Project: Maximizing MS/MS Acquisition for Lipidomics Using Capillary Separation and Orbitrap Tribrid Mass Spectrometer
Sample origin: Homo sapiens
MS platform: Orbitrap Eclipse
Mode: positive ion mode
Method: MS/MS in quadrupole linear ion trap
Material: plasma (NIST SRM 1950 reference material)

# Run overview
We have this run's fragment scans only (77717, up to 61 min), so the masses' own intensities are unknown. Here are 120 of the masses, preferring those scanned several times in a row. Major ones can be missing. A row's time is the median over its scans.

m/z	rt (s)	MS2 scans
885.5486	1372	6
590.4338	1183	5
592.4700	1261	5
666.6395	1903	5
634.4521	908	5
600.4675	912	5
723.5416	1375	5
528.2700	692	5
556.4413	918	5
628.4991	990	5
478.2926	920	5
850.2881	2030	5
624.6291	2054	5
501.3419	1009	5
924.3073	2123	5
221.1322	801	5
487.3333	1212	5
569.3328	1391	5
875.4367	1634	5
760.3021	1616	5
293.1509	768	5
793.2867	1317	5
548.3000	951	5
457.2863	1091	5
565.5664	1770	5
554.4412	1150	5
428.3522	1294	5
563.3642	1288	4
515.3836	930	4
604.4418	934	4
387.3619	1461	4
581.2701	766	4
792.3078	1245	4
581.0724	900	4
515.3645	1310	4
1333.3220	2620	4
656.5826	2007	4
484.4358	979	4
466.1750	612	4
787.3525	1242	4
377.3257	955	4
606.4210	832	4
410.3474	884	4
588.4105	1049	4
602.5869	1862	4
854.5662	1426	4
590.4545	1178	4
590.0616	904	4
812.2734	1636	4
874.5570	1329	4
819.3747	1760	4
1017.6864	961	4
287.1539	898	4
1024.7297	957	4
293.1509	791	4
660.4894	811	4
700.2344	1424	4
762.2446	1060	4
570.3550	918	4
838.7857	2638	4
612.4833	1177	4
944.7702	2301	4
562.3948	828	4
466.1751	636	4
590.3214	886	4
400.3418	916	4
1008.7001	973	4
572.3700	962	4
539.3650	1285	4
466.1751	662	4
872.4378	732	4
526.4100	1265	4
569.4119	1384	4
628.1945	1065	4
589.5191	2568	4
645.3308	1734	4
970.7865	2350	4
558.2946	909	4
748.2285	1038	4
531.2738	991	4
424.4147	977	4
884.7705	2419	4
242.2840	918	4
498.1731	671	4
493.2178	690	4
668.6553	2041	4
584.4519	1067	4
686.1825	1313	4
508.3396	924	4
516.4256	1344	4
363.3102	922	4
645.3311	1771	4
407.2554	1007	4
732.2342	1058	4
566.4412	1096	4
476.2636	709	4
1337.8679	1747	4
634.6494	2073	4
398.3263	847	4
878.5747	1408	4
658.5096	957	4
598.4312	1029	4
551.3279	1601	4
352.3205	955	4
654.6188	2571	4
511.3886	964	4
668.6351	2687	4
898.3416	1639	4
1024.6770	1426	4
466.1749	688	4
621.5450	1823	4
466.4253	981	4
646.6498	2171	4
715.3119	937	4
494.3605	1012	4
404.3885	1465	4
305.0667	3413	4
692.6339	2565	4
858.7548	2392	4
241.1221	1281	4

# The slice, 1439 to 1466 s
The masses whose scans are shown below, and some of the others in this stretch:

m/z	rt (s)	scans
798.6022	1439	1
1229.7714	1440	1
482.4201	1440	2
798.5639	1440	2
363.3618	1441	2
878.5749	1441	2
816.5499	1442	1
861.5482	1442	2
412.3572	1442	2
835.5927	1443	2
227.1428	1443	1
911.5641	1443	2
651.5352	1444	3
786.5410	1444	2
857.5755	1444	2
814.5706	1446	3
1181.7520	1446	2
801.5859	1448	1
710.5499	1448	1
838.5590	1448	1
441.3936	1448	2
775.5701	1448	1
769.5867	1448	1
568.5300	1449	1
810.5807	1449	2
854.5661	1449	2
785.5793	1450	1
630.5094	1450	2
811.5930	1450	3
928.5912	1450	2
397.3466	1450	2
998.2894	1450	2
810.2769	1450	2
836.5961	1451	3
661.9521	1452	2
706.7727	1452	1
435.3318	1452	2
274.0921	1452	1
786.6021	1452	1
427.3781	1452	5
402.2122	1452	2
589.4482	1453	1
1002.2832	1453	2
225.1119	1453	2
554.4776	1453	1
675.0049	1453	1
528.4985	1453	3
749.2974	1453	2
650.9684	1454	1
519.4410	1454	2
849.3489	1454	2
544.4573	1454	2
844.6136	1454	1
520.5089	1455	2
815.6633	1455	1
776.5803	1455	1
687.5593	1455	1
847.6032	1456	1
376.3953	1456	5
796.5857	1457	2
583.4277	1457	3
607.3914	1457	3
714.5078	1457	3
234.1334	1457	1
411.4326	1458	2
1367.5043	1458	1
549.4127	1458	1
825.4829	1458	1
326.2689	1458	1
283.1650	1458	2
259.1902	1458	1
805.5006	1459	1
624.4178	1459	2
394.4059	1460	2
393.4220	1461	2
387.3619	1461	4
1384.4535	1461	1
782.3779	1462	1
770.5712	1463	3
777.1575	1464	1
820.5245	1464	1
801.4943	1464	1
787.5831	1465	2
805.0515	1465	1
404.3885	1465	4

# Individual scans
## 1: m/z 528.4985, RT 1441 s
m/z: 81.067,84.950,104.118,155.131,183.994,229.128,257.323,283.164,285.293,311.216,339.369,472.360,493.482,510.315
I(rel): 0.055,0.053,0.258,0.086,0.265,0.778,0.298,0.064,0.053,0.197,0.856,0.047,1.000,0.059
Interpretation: Tentative composition C32H66NO4+.

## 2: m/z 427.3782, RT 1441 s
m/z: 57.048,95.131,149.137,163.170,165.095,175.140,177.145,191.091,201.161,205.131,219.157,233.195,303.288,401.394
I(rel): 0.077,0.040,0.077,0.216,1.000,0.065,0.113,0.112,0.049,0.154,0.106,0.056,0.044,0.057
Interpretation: Ion formula C26H51O4+; adduct and structure open. A better scan would help confirm this. Much of the strong signal is not assigned to this ion.

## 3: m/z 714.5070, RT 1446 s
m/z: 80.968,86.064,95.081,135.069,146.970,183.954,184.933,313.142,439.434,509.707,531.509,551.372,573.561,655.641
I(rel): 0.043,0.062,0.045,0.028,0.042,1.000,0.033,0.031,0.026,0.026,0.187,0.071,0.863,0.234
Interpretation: Tentative composition C39H73NO8P+. A better scan would help confirm this.

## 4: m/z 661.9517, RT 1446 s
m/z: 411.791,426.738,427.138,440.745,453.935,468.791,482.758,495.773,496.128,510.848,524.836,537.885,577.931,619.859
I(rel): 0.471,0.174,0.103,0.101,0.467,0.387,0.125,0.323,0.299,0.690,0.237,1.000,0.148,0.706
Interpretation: Reads as inorganic or metal-containing ion.

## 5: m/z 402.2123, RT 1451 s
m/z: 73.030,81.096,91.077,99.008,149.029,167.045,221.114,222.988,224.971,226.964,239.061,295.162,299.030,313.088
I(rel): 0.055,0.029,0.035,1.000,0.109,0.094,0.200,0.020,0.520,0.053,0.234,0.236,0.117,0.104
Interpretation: Reads as siloxane background ion. A better scan would help confirm this.

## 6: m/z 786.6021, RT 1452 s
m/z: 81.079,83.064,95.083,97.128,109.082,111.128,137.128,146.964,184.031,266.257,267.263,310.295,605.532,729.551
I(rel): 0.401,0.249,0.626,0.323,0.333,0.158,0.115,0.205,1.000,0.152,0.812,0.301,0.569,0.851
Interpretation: Tentative composition C44H85NO8P+. Much of the strong signal is not assigned to this ion.

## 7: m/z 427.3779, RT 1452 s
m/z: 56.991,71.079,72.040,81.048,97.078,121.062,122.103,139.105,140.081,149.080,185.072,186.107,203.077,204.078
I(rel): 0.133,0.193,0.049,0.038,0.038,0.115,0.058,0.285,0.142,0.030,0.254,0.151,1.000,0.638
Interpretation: Tentative composition C26H51O4+. A better scan would help confirm this. Much of the strong signal is not assigned to this ion.

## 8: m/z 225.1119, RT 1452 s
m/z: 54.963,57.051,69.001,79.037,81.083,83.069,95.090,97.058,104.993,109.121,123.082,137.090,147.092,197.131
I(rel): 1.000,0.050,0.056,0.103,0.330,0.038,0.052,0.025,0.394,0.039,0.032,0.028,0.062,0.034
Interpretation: Ion formula C12H17O4+; adduct and structure open. A better scan would help confirm this. Much of the strong signal is not assigned to this ion.

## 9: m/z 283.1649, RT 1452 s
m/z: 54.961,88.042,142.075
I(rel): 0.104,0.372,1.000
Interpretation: Tentative composition C14H23N2O4+. A better scan would help confirm this.

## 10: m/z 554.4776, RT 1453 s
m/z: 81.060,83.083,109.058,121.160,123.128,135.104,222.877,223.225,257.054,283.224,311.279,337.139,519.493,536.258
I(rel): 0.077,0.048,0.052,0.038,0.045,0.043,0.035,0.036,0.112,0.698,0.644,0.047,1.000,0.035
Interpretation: Tentative composition C33H64NO5+.

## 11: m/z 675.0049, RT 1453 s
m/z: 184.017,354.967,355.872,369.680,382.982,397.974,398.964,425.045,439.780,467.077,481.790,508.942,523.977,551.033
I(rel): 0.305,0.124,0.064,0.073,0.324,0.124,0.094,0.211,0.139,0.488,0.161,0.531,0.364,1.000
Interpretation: Reads as inorganic or metal-containing ion.

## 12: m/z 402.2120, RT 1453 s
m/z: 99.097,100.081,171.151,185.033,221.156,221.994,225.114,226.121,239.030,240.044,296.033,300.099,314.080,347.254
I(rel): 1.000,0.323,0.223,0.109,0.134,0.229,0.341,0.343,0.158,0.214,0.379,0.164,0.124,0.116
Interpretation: Reads as siloxane background ion. A better scan would help confirm this.

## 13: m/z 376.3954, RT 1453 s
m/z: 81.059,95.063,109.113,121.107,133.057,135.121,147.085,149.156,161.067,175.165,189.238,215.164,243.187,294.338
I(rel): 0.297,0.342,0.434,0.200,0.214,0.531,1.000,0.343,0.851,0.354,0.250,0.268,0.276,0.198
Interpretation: No confident formula. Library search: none.

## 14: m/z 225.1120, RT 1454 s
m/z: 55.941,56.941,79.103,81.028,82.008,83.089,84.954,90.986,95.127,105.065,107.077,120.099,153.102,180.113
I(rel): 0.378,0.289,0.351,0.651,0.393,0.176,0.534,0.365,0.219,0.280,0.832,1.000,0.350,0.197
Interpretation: Ion formula C12H17O4+; adduct and structure open. A better scan would help confirm this. Much of the strong signal is not assigned to this ion.

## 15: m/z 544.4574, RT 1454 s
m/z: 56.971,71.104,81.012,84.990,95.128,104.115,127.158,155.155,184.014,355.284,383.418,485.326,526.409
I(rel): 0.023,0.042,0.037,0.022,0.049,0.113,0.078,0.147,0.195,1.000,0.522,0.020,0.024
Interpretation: Tentative composition C31H62NO6+.
Annotated peaks: 355.284 = C21H39O4+

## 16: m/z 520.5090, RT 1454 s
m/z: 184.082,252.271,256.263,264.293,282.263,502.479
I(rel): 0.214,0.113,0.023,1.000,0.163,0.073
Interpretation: Ion formula C34H66NO2+; adduct and structure open. A better scan would help confirm this. Much of the strong signal is not assigned to this ion.

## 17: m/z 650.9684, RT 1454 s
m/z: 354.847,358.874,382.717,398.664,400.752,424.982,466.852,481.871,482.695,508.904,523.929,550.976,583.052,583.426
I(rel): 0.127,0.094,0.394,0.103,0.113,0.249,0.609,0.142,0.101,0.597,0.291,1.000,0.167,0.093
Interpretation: Reads as inorganic or metal-containing ion.

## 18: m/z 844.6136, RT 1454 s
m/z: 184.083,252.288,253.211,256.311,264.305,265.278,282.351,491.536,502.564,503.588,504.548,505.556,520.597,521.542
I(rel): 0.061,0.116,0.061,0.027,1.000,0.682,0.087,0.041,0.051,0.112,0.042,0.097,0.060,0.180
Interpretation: Tentative composition C46H86NO12+. Another ion of the same compound would help confirm this. Much of the strong signal is not assigned to this ion.

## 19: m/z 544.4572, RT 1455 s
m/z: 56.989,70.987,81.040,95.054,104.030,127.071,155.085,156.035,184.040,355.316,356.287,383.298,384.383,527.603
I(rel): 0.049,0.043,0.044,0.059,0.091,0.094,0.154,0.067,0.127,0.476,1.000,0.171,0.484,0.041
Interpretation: Ion formula C31H62NO6+; adduct and structure open. A better scan would help confirm this. Much of the strong signal is not assigned to this ion.

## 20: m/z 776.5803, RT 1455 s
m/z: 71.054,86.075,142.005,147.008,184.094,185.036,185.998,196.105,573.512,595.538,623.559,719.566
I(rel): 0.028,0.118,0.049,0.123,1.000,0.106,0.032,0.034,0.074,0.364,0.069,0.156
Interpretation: Tentative composition C42H83NO9P+. A better scan would help confirm this.

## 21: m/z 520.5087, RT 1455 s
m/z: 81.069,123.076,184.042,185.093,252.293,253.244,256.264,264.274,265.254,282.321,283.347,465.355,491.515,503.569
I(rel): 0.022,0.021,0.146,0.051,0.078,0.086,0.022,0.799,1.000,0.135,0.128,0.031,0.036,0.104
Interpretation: Tentative composition C34H66NO2+. Much of the strong signal is not assigned to this ion.

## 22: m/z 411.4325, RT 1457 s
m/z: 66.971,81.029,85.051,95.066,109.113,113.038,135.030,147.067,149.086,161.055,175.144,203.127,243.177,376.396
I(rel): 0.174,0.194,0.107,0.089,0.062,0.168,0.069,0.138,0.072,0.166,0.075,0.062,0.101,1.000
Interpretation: No confident formula. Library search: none.

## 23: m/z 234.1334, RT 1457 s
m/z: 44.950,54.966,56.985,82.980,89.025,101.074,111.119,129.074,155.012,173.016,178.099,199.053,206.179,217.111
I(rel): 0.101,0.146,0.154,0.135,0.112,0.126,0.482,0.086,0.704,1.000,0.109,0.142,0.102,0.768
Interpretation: Tentative composition C10H20NO5+. A better scan would help confirm this. Much of the strong signal is not assigned to this ion.

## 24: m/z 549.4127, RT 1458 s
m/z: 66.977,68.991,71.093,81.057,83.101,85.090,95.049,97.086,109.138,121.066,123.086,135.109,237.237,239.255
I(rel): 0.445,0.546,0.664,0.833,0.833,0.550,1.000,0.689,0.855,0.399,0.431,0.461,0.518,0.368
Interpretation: Tentative composition C31H58NaO6+. Another ion of the same compound would help confirm this.

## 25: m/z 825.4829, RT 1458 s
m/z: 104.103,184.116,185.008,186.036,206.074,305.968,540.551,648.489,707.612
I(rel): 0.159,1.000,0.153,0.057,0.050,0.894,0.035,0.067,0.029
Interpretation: Tentative composition C46H75KO8P+. Another ion of the same compound would help confirm this.

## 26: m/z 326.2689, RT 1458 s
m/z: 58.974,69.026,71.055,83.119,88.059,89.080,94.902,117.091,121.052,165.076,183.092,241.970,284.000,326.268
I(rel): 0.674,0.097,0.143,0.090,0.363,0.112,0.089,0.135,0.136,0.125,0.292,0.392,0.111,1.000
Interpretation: Tentative composition C19H36NO3+. Much of the strong signal is not assigned to this ion.

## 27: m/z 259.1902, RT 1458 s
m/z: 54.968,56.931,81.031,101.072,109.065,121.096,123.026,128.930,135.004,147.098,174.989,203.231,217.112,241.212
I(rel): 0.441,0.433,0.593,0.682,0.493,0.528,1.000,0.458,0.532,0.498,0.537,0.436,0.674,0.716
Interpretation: Tentative composition C14H27O4+. Much of the strong signal is not assigned to this ion.

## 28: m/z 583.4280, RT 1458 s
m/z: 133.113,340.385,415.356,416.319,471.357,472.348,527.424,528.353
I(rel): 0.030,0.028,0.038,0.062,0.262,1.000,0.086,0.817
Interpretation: Tentative composition C37H60O3P+. A better scan would help confirm this. Much of the strong signal is not assigned to this ion.

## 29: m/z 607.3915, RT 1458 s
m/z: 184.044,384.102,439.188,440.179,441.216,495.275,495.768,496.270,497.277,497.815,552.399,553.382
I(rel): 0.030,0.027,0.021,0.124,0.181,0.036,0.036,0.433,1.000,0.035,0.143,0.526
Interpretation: Tentative composition C38H56O4P+. A better scan would help confirm this.

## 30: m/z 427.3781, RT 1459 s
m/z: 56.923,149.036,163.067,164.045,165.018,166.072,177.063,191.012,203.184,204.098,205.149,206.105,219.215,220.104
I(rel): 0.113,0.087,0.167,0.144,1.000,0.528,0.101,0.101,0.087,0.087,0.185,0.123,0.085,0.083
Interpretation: Tentative composition C26H51O4+. Much of the strong signal is not assigned to this ion.

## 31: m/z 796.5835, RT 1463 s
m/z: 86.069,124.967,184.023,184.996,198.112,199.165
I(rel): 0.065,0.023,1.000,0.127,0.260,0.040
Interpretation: Tentative composition C45H83NO8P+.
Annotated peaks: 184.023 = C7H6NO5+; 198.112 = C10H16NO3+

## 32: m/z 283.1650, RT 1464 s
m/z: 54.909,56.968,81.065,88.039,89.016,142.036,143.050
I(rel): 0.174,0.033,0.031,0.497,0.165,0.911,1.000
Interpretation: Tentative composition C14H23N2O4+. A better scan would help confirm this.
Annotated peaks: 88.039 = C3H6NO2+; 142.036 = C5H6N2O3+•
Structure candidates for C7H11NO2 [2M+H]+, most likely first: 1-morpholin-4-ylprop-2-en-1-one, C=CC(=O)N1CCOCC1: 0.24; something else: 0.76

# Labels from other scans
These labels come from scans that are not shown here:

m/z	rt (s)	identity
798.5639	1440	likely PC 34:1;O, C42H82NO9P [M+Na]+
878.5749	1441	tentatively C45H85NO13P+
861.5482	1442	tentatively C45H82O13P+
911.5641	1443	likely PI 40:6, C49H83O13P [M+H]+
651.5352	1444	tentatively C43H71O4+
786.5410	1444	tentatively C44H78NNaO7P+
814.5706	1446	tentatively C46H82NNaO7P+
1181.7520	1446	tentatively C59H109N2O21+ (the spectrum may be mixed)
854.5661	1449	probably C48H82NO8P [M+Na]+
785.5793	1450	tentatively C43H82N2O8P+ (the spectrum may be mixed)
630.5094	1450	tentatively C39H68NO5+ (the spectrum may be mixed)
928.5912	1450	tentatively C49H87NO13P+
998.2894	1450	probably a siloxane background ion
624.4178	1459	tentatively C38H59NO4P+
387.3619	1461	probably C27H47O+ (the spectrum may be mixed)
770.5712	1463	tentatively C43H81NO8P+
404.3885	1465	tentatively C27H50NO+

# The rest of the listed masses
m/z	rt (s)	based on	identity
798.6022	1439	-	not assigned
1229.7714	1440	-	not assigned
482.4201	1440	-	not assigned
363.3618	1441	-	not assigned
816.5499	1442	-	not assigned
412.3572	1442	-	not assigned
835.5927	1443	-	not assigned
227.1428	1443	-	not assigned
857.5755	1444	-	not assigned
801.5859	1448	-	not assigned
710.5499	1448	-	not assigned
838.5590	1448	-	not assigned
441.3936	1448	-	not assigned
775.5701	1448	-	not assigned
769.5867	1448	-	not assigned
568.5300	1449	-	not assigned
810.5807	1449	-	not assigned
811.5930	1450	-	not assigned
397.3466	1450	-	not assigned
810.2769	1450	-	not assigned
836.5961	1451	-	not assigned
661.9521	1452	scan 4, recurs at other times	probably an inorganic or metal-containing ion (perhaps background, or a peak's tail)
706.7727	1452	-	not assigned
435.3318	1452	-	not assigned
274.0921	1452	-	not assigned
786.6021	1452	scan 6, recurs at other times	tentatively C44H85NO8P+ (the spectrum may be mixed) (perhaps background, or a peak's tail)
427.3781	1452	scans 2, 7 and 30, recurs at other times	probably C26H51O4+ (the spectrum may be mixed) (perhaps background, or a peak's tail)
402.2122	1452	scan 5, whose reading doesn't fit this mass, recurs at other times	not assigned (perhaps background, or a peak's tail)
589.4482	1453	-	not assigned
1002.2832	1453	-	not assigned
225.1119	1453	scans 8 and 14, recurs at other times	probably C12H17O4+ (the spectrum may be mixed) (perhaps background, or a peak's tail)
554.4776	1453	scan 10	tentatively C33H64NO5+
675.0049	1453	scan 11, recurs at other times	probably an inorganic or metal-containing ion (perhaps background, or a peak's tail)
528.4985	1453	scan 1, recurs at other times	tentatively C32H66NO4+ (perhaps background, or a peak's tail)
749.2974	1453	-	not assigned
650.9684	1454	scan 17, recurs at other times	probably an inorganic or metal-containing ion (perhaps background, or a peak's tail)
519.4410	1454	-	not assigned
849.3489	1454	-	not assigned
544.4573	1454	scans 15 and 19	tentatively C31H62NO6+
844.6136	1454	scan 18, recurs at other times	tentatively C46H86NO12+ (the spectrum may be mixed) (perhaps background, or a peak's tail)
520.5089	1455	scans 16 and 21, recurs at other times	probably C34H66NO2+ (the spectrum may be mixed) (perhaps background, or a peak's tail)
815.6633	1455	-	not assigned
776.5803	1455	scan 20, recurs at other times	tentatively C42H83NO9P+ (perhaps background, or a peak's tail)
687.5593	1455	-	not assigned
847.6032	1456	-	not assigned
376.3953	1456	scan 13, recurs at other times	not assigned (perhaps background, or a peak's tail)
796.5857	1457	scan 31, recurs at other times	tentatively C45H83NO8P+ (perhaps background, or a peak's tail)
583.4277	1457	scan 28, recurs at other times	tentatively C37H60O3P+ (the spectrum may be mixed) (perhaps background, or a peak's tail)
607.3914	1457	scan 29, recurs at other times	tentatively C38H56O4P+ (perhaps background, or a peak's tail)
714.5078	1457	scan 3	tentatively C39H73NO8P+
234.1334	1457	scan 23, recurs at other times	tentatively C10H20NO5+ (the spectrum may be mixed) (perhaps background, or a peak's tail)
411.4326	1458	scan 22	not assigned
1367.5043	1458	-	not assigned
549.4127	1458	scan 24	tentatively C31H58NaO6+
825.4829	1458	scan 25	tentatively C46H75KO8P+
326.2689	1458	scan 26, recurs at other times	tentatively C19H36NO3+ (the spectrum may be mixed) (perhaps background, or a peak's tail)
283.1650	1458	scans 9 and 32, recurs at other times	tentatively C14H23N2O4+ (perhaps background, or a peak's tail)
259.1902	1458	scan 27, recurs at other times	tentatively C14H27O4+ (the spectrum may be mixed) (perhaps background, or a peak's tail)
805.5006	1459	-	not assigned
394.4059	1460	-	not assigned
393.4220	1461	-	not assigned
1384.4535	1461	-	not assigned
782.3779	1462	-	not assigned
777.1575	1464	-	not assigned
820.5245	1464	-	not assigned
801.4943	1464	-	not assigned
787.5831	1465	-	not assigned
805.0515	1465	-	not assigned